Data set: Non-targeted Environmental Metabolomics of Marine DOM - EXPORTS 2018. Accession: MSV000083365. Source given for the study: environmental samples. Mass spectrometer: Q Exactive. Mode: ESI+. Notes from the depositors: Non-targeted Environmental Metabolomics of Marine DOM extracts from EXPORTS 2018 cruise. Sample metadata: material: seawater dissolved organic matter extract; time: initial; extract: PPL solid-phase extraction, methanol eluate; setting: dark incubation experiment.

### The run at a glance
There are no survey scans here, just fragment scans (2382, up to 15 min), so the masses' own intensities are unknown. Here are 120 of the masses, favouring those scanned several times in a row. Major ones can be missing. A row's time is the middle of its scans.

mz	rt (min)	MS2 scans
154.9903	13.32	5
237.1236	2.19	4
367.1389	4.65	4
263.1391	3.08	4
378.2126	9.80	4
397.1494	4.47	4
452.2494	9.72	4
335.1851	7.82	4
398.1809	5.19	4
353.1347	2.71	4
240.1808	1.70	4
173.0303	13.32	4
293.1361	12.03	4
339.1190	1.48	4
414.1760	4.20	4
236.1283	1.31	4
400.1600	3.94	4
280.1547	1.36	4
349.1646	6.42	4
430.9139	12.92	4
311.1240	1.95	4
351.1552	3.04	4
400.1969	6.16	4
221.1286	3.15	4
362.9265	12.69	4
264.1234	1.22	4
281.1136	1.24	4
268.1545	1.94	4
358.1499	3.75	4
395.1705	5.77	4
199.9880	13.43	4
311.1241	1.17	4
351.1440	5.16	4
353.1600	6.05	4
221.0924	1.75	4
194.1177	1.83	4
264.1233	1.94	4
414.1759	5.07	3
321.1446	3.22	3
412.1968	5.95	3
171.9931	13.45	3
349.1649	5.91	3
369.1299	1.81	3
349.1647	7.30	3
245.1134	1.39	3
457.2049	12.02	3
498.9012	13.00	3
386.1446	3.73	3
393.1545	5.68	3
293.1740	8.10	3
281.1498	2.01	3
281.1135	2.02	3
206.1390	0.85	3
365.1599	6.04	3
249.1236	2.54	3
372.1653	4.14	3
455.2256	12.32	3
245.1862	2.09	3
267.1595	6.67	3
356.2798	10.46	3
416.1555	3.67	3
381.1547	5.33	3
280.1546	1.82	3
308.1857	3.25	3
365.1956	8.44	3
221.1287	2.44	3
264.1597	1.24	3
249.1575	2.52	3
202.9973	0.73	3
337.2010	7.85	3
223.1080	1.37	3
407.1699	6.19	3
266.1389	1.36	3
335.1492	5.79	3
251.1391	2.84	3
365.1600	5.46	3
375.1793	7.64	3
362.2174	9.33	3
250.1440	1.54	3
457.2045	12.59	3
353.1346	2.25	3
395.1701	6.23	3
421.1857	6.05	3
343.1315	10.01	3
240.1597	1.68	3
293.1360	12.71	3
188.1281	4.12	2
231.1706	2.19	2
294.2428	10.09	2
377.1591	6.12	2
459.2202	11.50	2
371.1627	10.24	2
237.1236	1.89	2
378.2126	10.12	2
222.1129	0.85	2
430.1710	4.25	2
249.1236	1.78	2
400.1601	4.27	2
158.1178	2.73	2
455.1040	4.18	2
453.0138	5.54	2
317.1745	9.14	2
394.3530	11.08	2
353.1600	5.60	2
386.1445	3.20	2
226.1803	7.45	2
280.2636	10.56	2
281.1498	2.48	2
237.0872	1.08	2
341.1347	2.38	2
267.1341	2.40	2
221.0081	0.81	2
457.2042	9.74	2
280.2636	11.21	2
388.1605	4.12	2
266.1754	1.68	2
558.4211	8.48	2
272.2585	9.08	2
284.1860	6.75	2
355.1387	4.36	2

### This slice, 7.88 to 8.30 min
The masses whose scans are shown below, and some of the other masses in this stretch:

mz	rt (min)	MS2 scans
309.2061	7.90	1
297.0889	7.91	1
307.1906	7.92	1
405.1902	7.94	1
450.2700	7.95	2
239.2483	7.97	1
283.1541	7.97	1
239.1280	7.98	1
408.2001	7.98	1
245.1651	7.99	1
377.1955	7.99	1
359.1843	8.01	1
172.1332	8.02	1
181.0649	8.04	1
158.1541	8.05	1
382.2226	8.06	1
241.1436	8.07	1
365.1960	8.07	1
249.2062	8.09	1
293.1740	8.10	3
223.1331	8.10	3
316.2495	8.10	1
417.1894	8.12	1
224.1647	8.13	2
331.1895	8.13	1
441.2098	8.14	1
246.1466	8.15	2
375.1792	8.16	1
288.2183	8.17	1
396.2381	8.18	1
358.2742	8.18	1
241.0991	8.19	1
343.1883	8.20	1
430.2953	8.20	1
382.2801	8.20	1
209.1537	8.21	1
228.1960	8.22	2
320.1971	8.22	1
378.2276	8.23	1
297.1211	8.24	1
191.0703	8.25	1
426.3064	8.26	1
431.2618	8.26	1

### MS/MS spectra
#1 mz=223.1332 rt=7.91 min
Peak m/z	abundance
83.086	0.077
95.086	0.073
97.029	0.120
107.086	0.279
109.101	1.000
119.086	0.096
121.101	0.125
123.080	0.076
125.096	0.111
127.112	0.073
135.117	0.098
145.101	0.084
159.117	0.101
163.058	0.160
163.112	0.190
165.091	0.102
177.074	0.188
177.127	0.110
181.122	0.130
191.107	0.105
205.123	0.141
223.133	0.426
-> The ion is C13H19O3+.
Assigned peaks: 83.086 C6H11+ | 95.086 C7H11+ | 97.029 C5H5O2+ | 107.086 C8H11+ | 109.101 C8H13+ | 119.086 C9H11+ | 121.101 C9H13+ | 125.096 C8H13O+ (loss of C5H6O2) | 127.112 C8H15O+ (loss of C5H4O2) | 135.117 C10H15+ (loss of C3H4O3) | 145.101 C11H13+ (loss of C2H6O3) | 159.117 C12H15+ (loss of CH2O2 + H2O) | 163.112 C11H15O+ (loss of C2H4O2) | 165.091 C10H13O2+ (loss of C3H6O) | 177.127 C12H17O+ (loss of CH2O2) | 181.122 C11H17O2+ (loss of C2H2O) | 191.107 C12H15O2+ (loss of CH4O) | 205.123 C13H17O2+ (loss of H2O) | 223.133 precursor

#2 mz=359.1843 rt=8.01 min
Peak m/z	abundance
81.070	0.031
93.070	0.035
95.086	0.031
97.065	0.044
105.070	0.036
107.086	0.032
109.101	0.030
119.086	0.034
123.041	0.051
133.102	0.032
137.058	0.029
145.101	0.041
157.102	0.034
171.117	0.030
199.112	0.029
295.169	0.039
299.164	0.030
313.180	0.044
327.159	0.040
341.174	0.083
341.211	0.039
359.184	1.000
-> The ion is C21H27O5+.
Assigned peaks: 81.070 C6H9+ | 93.070 C7H9+ | 95.086 C7H11+ | 97.065 C6H9O+ | 105.070 C8H9+ | 107.086 C8H11+ | 109.101 C8H13+ | 119.086 C9H11+ | 133.102 C10H13+ | 145.101 C11H13+ | 157.102 C12H13+ | 171.117 C13H15+ | 199.112 C14H15O+ | 295.169 C20H23O2+ (loss of CH2O2 + H2O) | 299.164 C19H23O3+ (loss of C2H4O2) | 313.180 C20H25O3+ (loss of CH2O2) | 327.159 C20H23O4+ (loss of CH4O) | 359.184 precursor

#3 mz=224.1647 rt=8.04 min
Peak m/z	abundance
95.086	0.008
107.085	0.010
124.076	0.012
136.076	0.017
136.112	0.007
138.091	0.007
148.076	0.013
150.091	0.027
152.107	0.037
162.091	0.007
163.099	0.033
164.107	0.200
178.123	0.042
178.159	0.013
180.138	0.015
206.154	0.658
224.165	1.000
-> Ion C13H22NO2+, likely [M+H]+ of C13H21NO2; structure open.
Assigned peaks: 150.091 C9H12NO+ (loss of C4H10O) | 152.107 C9H14NO+ (loss of C4H8O) | 164.107 C10H14NO+ (loss of C3H8O) | 178.123 C11H16NO+ (loss of C2H6O) | 206.154 C13H20NO+ (loss of H2O) | 224.165 precursor

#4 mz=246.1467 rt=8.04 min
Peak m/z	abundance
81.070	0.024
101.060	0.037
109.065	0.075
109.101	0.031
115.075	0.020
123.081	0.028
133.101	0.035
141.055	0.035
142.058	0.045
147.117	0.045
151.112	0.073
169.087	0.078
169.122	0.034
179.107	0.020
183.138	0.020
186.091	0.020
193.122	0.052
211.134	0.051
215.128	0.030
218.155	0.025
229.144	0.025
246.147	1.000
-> Elutes with scan 3, and together they fit one molecule, C13H21NO2, as [M+H]+ there and [M+Na]+ here. That would make the ion C13H21NNaO2+.
Assigned peaks: 81.070 C6H9+ | 101.060 C5H9O2+ | 109.065 C7H9O+ | 109.101 C8H13+ | 115.075 C6H11O2+ | 133.101 C10H13+ | 147.117 C11H15+ (loss of C2H6NNaO2) | 151.112 C10H15O+ (loss of C3H6NNaO) | 169.122 C10H17O2+ (loss of C3H4NNa) | 179.107 C11H15O2+ (loss of C2H6NNa) | 183.138 C11H19O2+ (loss of C2H2NNa) | 193.122 C12H17O2+ (loss of CH4NNa) | 215.128 C12H18NNaO+• | 229.144 C13H20NNaO+• | 246.147 precursor

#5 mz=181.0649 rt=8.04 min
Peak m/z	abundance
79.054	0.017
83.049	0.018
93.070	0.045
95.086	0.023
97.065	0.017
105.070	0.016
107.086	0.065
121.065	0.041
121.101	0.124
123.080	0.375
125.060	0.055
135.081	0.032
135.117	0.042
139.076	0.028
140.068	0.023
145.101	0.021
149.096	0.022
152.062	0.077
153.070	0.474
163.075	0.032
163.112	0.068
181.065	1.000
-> Ion formula probably C13H9O+.

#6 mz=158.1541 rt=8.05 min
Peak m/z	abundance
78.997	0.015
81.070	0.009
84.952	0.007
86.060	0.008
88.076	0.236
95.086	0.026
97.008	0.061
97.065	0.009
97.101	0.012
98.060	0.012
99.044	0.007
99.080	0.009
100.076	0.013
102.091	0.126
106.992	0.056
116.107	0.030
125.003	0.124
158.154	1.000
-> Ion C9H20NO+, likely [M+H]+ of C9H19NO; structure open.
Assigned peaks: 88.076 C4H10NO+ (loss of C5H10) | 95.086 C7H11+ | 97.101 C7H13+ (loss of C2H7NO) | 100.076 C5H10NO+ (loss of C4H10) | 102.091 C5H12NO+ (loss of C4H8) | 116.107 C6H14NO+ (loss of C3H6) | 158.154 precursor

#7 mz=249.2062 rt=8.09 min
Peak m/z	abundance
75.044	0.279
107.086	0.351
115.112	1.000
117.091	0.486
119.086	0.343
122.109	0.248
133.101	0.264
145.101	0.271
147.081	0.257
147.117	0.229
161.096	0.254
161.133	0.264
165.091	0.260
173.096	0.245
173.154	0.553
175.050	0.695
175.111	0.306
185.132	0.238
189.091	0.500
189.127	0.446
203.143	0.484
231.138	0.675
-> Ion formula probably C13H29O4+.

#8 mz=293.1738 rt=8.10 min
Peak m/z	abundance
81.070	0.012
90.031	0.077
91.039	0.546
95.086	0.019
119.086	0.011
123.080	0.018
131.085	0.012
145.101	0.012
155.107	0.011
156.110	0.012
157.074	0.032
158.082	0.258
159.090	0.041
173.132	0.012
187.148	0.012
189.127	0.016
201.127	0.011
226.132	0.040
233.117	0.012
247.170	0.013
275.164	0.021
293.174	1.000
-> Ion formula probably C17H25O4+. A better scan would help confirm this.
Assigned peaks: 91.039 C3H7O3+ | 293.174 precursor

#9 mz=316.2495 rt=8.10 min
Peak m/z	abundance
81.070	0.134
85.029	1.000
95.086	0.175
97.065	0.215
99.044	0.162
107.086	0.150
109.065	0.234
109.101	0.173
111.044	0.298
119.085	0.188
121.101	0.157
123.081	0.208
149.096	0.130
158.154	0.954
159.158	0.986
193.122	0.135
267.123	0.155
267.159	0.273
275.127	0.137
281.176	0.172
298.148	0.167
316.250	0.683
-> By mass alone: 158.154 C9H20NO+, 111.044 C6H7O2+, 109.101 C8H13+, 109.065 C7H9O+, 107.086 C8H11+, 99.044 C5H7O2+, 97.065 C6H9O+, 95.086 C7H11+, 85.029 C4H5O2+, 81.070 C6H9+. Formula: undetermined. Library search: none.

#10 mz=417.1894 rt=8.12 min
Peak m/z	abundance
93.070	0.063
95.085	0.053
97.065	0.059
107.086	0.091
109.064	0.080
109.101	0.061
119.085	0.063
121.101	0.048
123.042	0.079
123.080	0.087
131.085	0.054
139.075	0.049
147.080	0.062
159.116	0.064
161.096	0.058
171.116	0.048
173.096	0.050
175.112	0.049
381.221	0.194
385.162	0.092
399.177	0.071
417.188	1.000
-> By mass alone: 171.116 C13H15+, 147.080 C10H11O+, 121.101 C9H13+, 119.085 C9H11+, 109.064 C7H9O+, 107.086 C8H11+, 97.065 C6H9O+, 95.085 C7H11+, 93.070 C7H9+. Formula: undetermined. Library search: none.

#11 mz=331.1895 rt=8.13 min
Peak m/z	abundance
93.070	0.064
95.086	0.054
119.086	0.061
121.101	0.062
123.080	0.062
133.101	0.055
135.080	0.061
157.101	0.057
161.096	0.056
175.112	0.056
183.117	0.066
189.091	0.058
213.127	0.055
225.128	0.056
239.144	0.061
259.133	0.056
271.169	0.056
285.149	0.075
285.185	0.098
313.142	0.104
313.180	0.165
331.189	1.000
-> Ion formula probably C20H27O4+. A better scan would help confirm this.
Assigned peaks: 93.070 C7H9+ | 95.086 C7H11+ | 119.086 C9H11+ | 121.101 C9H13+ | 133.101 C10H13+ | 135.080 C9H11O+ | 157.101 C12H13+ | 161.096 C11H13O+ | 175.112 C12H15O+ | 183.117 C14H15+ | 189.091 C12H13O2+ | 213.127 C15H17O+ | 225.128 C16H17O+ | 239.144 C17H19O+ (loss of C3H8O3) | 259.133 C16H19O3+ (loss of C4H8O) | 271.169 C18H23O2+ (loss of C2H4O2) | 285.149 C18H21O3+ (loss of C2H6O) | 285.185 C19H25O2+ (loss of CH2O2) | 313.180 C20H25O3+ (loss of H2O) | 331.189 precursor

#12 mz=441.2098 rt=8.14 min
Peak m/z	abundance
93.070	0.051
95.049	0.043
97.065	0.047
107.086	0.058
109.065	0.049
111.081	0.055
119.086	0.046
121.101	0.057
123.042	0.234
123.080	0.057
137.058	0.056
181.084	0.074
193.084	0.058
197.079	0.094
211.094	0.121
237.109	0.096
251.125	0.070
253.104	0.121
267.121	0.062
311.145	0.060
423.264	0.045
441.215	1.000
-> By mass alone: 121.101 C9H13+, 119.086 C9H11+, 111.081 C7H11O+, 109.065 C7H9O+, 107.086 C8H11+, 97.065 C6H9O+, 95.049 C6H7O+, 93.070 C7H9+. Candidate ion formulas, none certain: C20H34NaO9+, score 0.13. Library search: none.

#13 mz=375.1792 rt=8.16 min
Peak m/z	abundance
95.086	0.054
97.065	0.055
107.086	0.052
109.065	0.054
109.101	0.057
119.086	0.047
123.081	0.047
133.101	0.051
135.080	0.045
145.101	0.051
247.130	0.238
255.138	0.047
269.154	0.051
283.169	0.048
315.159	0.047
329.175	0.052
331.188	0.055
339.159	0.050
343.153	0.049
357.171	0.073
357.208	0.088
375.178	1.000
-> Mass differences fit CH4O to 343.153, 2 H2O to 339.159, CH2O2 to 329.175. By mass alone: 145.101 C11H13+, 135.080 C9H11O+, 133.101 C10H13+, 119.086 C9H11+, 109.101 C8H13+, 109.065 C7H9O+, 107.086 C8H11+, 97.065 C6H9O+, 95.086 C7H11+. Formula: undetermined. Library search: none.

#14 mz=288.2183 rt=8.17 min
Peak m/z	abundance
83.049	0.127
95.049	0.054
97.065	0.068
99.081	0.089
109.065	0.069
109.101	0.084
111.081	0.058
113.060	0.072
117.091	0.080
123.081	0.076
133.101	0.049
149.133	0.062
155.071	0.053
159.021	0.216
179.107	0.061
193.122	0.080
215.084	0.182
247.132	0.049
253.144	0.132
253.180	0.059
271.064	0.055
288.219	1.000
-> By mass alone: 117.091 C6H13O2+, 113.060 C6H9O2+, 111.081 C7H11O+, 109.101 C8H13+, 99.081 C6H11O+, 97.065 C6H9O+, 83.049 C5H7O+. Formula: undetermined. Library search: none.

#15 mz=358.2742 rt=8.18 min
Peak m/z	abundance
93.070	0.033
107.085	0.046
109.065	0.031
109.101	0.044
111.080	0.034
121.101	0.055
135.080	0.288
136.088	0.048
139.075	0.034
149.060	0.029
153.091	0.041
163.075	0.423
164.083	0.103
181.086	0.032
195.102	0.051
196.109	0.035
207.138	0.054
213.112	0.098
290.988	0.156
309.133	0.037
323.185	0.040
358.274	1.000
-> By mass alone: 139.075 C8H11O2+, 135.080 C9H11O+, 121.101 C9H13+, 111.080 C7H11O+, 109.101 C8H13+, 109.065 C7H9O+, 107.085 C8H11+, 93.070 C7H9+. Formula: undetermined. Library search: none.

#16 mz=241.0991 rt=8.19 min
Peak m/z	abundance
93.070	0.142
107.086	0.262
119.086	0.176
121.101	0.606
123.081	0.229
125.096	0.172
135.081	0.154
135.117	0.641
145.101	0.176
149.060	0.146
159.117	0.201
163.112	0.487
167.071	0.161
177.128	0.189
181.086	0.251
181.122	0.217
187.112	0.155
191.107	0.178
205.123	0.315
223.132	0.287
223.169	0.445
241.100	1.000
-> The ion is C13H18ClO2+.
Assigned peaks: 93.070 C7H9+ | 107.086 C8H11+ | 119.086 C9H11+ | 121.101 C9H13+ | 125.096 C8H13O+ | 135.081 C9H11O+ | 135.117 C10H15+ | 145.101 C11H13+ (loss of C2H5ClO2) | 149.060 C9H9O2+ (loss of C4H9Cl) | 159.117 C12H15+ (loss of CH3ClO2) | 163.112 C11H15O+ (loss of C2H3ClO) | 177.128 C12H17O+ (loss of CHClO) | 181.122 C11H17O2+ (loss of C2HCl) | 187.112 C13H15O+ | 191.107 C12H15O2+ (loss of CH3Cl) | 205.123 C13H17O2+ (loss of HCl) | 241.100 precursor

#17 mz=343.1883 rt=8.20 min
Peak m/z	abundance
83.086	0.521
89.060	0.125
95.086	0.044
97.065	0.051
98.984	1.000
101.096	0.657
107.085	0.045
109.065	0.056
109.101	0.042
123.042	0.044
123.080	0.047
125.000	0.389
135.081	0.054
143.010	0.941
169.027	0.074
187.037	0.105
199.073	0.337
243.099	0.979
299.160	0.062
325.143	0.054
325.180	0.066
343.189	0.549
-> [M+H]+ of C14H31O7P; best candidate, uncertain: bis(2-butoxyethyl) 2-hydroxyethyl phosphate, CCCCOCCOP(=O)(OCCO)OCCOCCCC. Likely class: Organic phosphoric acids and derivatives.
Chance of each structure for C14H31O7P [M+H]+: bis(2-butoxyethyl) 2-hydroxyethyl phosphate, CCCCOCCOP(=O)(OCCO)OCCOCCCC, p=0.62 | CCCCOCCOCCOP(=O)(O)OCCOCCCC (in silico), p=0.05 | other, p=0.33
Assigned peaks: 83.086 C6H11+ | 89.060 C4H9O2+ | 95.086 C7H11+ | 97.065 C6H9O+ | 98.984 H4O4P+ | 101.096 C6H13O+ | 107.085 C8H11+ | 109.065 C7H9O+ | 109.101 C8H13+ | 125.000 C2H6O4P+ | 135.081 C9H11O+ | 143.010 C2H8O5P+ | 169.027 C4H10O5P+ | 187.037 C4H12O6P+ | 199.073 C6H16O5P+ | 243.099 C8H20O6P+ | 343.189 precursor

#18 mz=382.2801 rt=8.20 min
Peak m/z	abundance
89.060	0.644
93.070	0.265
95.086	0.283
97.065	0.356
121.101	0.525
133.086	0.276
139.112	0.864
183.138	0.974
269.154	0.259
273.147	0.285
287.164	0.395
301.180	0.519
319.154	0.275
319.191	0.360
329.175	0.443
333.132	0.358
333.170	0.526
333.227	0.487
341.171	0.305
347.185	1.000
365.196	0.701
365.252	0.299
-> Ion C18H40NO7+, likely [M+NH4]+ of C18H36O7; structure open.

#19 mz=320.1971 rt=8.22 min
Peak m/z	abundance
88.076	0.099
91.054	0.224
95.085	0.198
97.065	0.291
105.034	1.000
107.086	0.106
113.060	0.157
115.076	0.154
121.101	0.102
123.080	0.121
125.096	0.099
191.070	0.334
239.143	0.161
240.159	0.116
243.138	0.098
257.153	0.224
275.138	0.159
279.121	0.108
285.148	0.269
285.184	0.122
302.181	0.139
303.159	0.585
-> By mass alone: 125.096 C8H13O+, 121.101 C9H13+, 115.076 C6H11O2+, 113.060 C6H9O2+, 107.086 C8H11+, 97.065 C6H9O+, 95.085 C7H11+, 91.054 C7H7+, 88.076 C4H10NO+. Often a marker: 91.054 (benzyl or tropylium); isomers are possible. Formula: undetermined. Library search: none.

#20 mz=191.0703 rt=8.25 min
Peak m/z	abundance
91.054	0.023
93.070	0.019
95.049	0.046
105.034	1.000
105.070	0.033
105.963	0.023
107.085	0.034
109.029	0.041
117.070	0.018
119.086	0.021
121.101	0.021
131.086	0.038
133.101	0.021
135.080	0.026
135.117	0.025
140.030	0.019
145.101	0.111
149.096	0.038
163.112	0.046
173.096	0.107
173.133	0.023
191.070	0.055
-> Ion formula probably C11H11O3+.
Assigned peaks: 95.049 C6H7O+ (loss of C5H4O2) | 105.034 C7H5O+ (loss of C4H6O2) | 109.029 C6H5O2+ (loss of C5H6O) | 191.070 precursor

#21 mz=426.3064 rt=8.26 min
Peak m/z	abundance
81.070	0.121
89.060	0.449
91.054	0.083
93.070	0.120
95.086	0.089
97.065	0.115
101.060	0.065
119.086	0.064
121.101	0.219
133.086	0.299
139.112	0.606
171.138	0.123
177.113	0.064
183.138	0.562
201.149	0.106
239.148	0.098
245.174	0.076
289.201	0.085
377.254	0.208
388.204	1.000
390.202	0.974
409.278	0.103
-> Ion C20H44NO8+, likely [M+NH4]+ of C20H40O8; structure open.
Chance of each structure for C20H40O8 [M+NH4]+: COC(=O)CCCCCCCCOCCOCCOCCOCCOCCO (in silico), p=0.13 | other, p=0.87
Assigned peaks: 81.070 C6H9+ | 89.060 C4H9O2+ | 91.054 C7H7+ | 93.070 C7H9+ | 95.086 C7H11+ | 97.065 C6H9O+ | 101.060 C5H9O2+ | 119.086 C9H11+ | 121.101 C9H13+ | 133.086 C6H13O3+ | 139.112 C9H15O+ | 171.138 C10H19O2+ | 177.113 C8H17O4+ | 183.138 C11H19O2+ | 201.149 C11H21O3+ | 377.254 C19H37O7+

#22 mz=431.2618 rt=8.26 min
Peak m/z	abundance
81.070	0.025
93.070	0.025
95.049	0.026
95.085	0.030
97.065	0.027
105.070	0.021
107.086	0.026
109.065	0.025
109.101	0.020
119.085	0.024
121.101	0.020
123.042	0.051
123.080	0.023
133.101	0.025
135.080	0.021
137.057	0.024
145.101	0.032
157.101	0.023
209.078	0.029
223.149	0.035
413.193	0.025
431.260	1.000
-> Appears at about the same time as scan 21, and together they fit one molecule, C20H40O8, as [M+NH4]+ there and [M+Na]+ here. The ion is then C20H40NaO8+.
Assigned peaks: 81.070 C6H9+ | 93.070 C7H9+ | 95.049 C6H7O+ | 95.085 C7H11+ | 97.065 C6H9O+ | 105.070 C8H9+ | 107.086 C8H11+ | 109.065 C7H9O+ | 109.101 C8H13+ | 119.085 C9H11+ | 121.101 C9H13+ | 123.042 C5H8NaO2+ | 133.101 C10H13+ | 135.080 C9H11O+ | 137.057 C6H10NaO2+ | 145.101 C11H13+ | 157.101 C12H13+ | 223.149 C17H19+ | 431.260 precursor

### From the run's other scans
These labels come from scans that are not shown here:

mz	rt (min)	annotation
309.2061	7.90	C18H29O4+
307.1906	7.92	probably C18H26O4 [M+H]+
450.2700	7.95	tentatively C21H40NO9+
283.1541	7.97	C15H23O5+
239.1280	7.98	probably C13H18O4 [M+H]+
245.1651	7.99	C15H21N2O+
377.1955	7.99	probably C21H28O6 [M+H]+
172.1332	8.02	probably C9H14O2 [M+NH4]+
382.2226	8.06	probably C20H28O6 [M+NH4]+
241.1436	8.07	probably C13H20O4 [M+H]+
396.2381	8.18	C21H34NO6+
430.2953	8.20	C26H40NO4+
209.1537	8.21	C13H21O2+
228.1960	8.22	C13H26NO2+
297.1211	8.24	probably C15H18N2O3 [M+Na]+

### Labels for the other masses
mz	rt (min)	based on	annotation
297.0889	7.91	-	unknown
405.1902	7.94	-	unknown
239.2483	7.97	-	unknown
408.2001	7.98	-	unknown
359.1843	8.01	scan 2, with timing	probably [M+H-H2O]+ of the molecule that gives 377.1955 (C21H28O6)
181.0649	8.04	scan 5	tentatively C13H9O+
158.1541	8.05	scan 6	probably C9H19NO [M+H]+
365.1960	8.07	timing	probably [M+H]+ of the molecule that gives 382.2226 (C20H28O6)
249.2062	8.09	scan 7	tentatively C13H29O4+
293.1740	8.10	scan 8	tentatively C17H25O4+
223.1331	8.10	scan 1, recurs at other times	C13H19O3+ (perhaps background, or a peak's tail)
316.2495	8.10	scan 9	unknown
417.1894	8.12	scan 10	unknown
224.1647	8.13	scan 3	probably C13H21NO2 [M+H]+
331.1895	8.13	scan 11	tentatively C20H27O4+
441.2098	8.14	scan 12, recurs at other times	unknown (perhaps background, or a peak's tail)
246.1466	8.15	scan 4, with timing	probably [M+Na]+ of the molecule that gives 224.1647 (C13H21NO2)
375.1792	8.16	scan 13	unknown
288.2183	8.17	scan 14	unknown
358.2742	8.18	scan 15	unknown
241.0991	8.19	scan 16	C13H18ClO2+
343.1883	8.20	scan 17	tentatively bis(2-butoxyethyl) 2-hydroxyethyl phosphate, C14H31O7P [M+H]+, usually a lab contaminant
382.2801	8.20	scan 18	probably C18H36O7 [M+NH4]+
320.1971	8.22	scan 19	unknown
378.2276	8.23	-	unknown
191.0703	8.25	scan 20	tentatively C11H11O3+
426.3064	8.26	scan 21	probably C20H40O8 [M+NH4]+
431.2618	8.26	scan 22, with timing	probably [M+Na]+ of the molecule that gives 426.3064 (C20H40O8)

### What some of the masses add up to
- At 7.99 min, 2 masses probably come from one molecule, C21H28O6: 377.1955 [M+H]+ and 359.1843 [M+H-H2O]+.
- At 8.06 min, 2 masses probably come from one molecule, C20H28O6: 382.2226 [M+NH4]+ and 365.1960 [M+H]+.
- At 8.13 min, 2 masses probably come from one molecule, C13H21NO2: 224.1647 [M+H]+ and 246.1466 [M+Na]+.
- At 8.26 min, 2 masses probably come from one molecule, C20H40O8: 426.3064 [M+NH4]+ and 431.2618 [M+Na]+.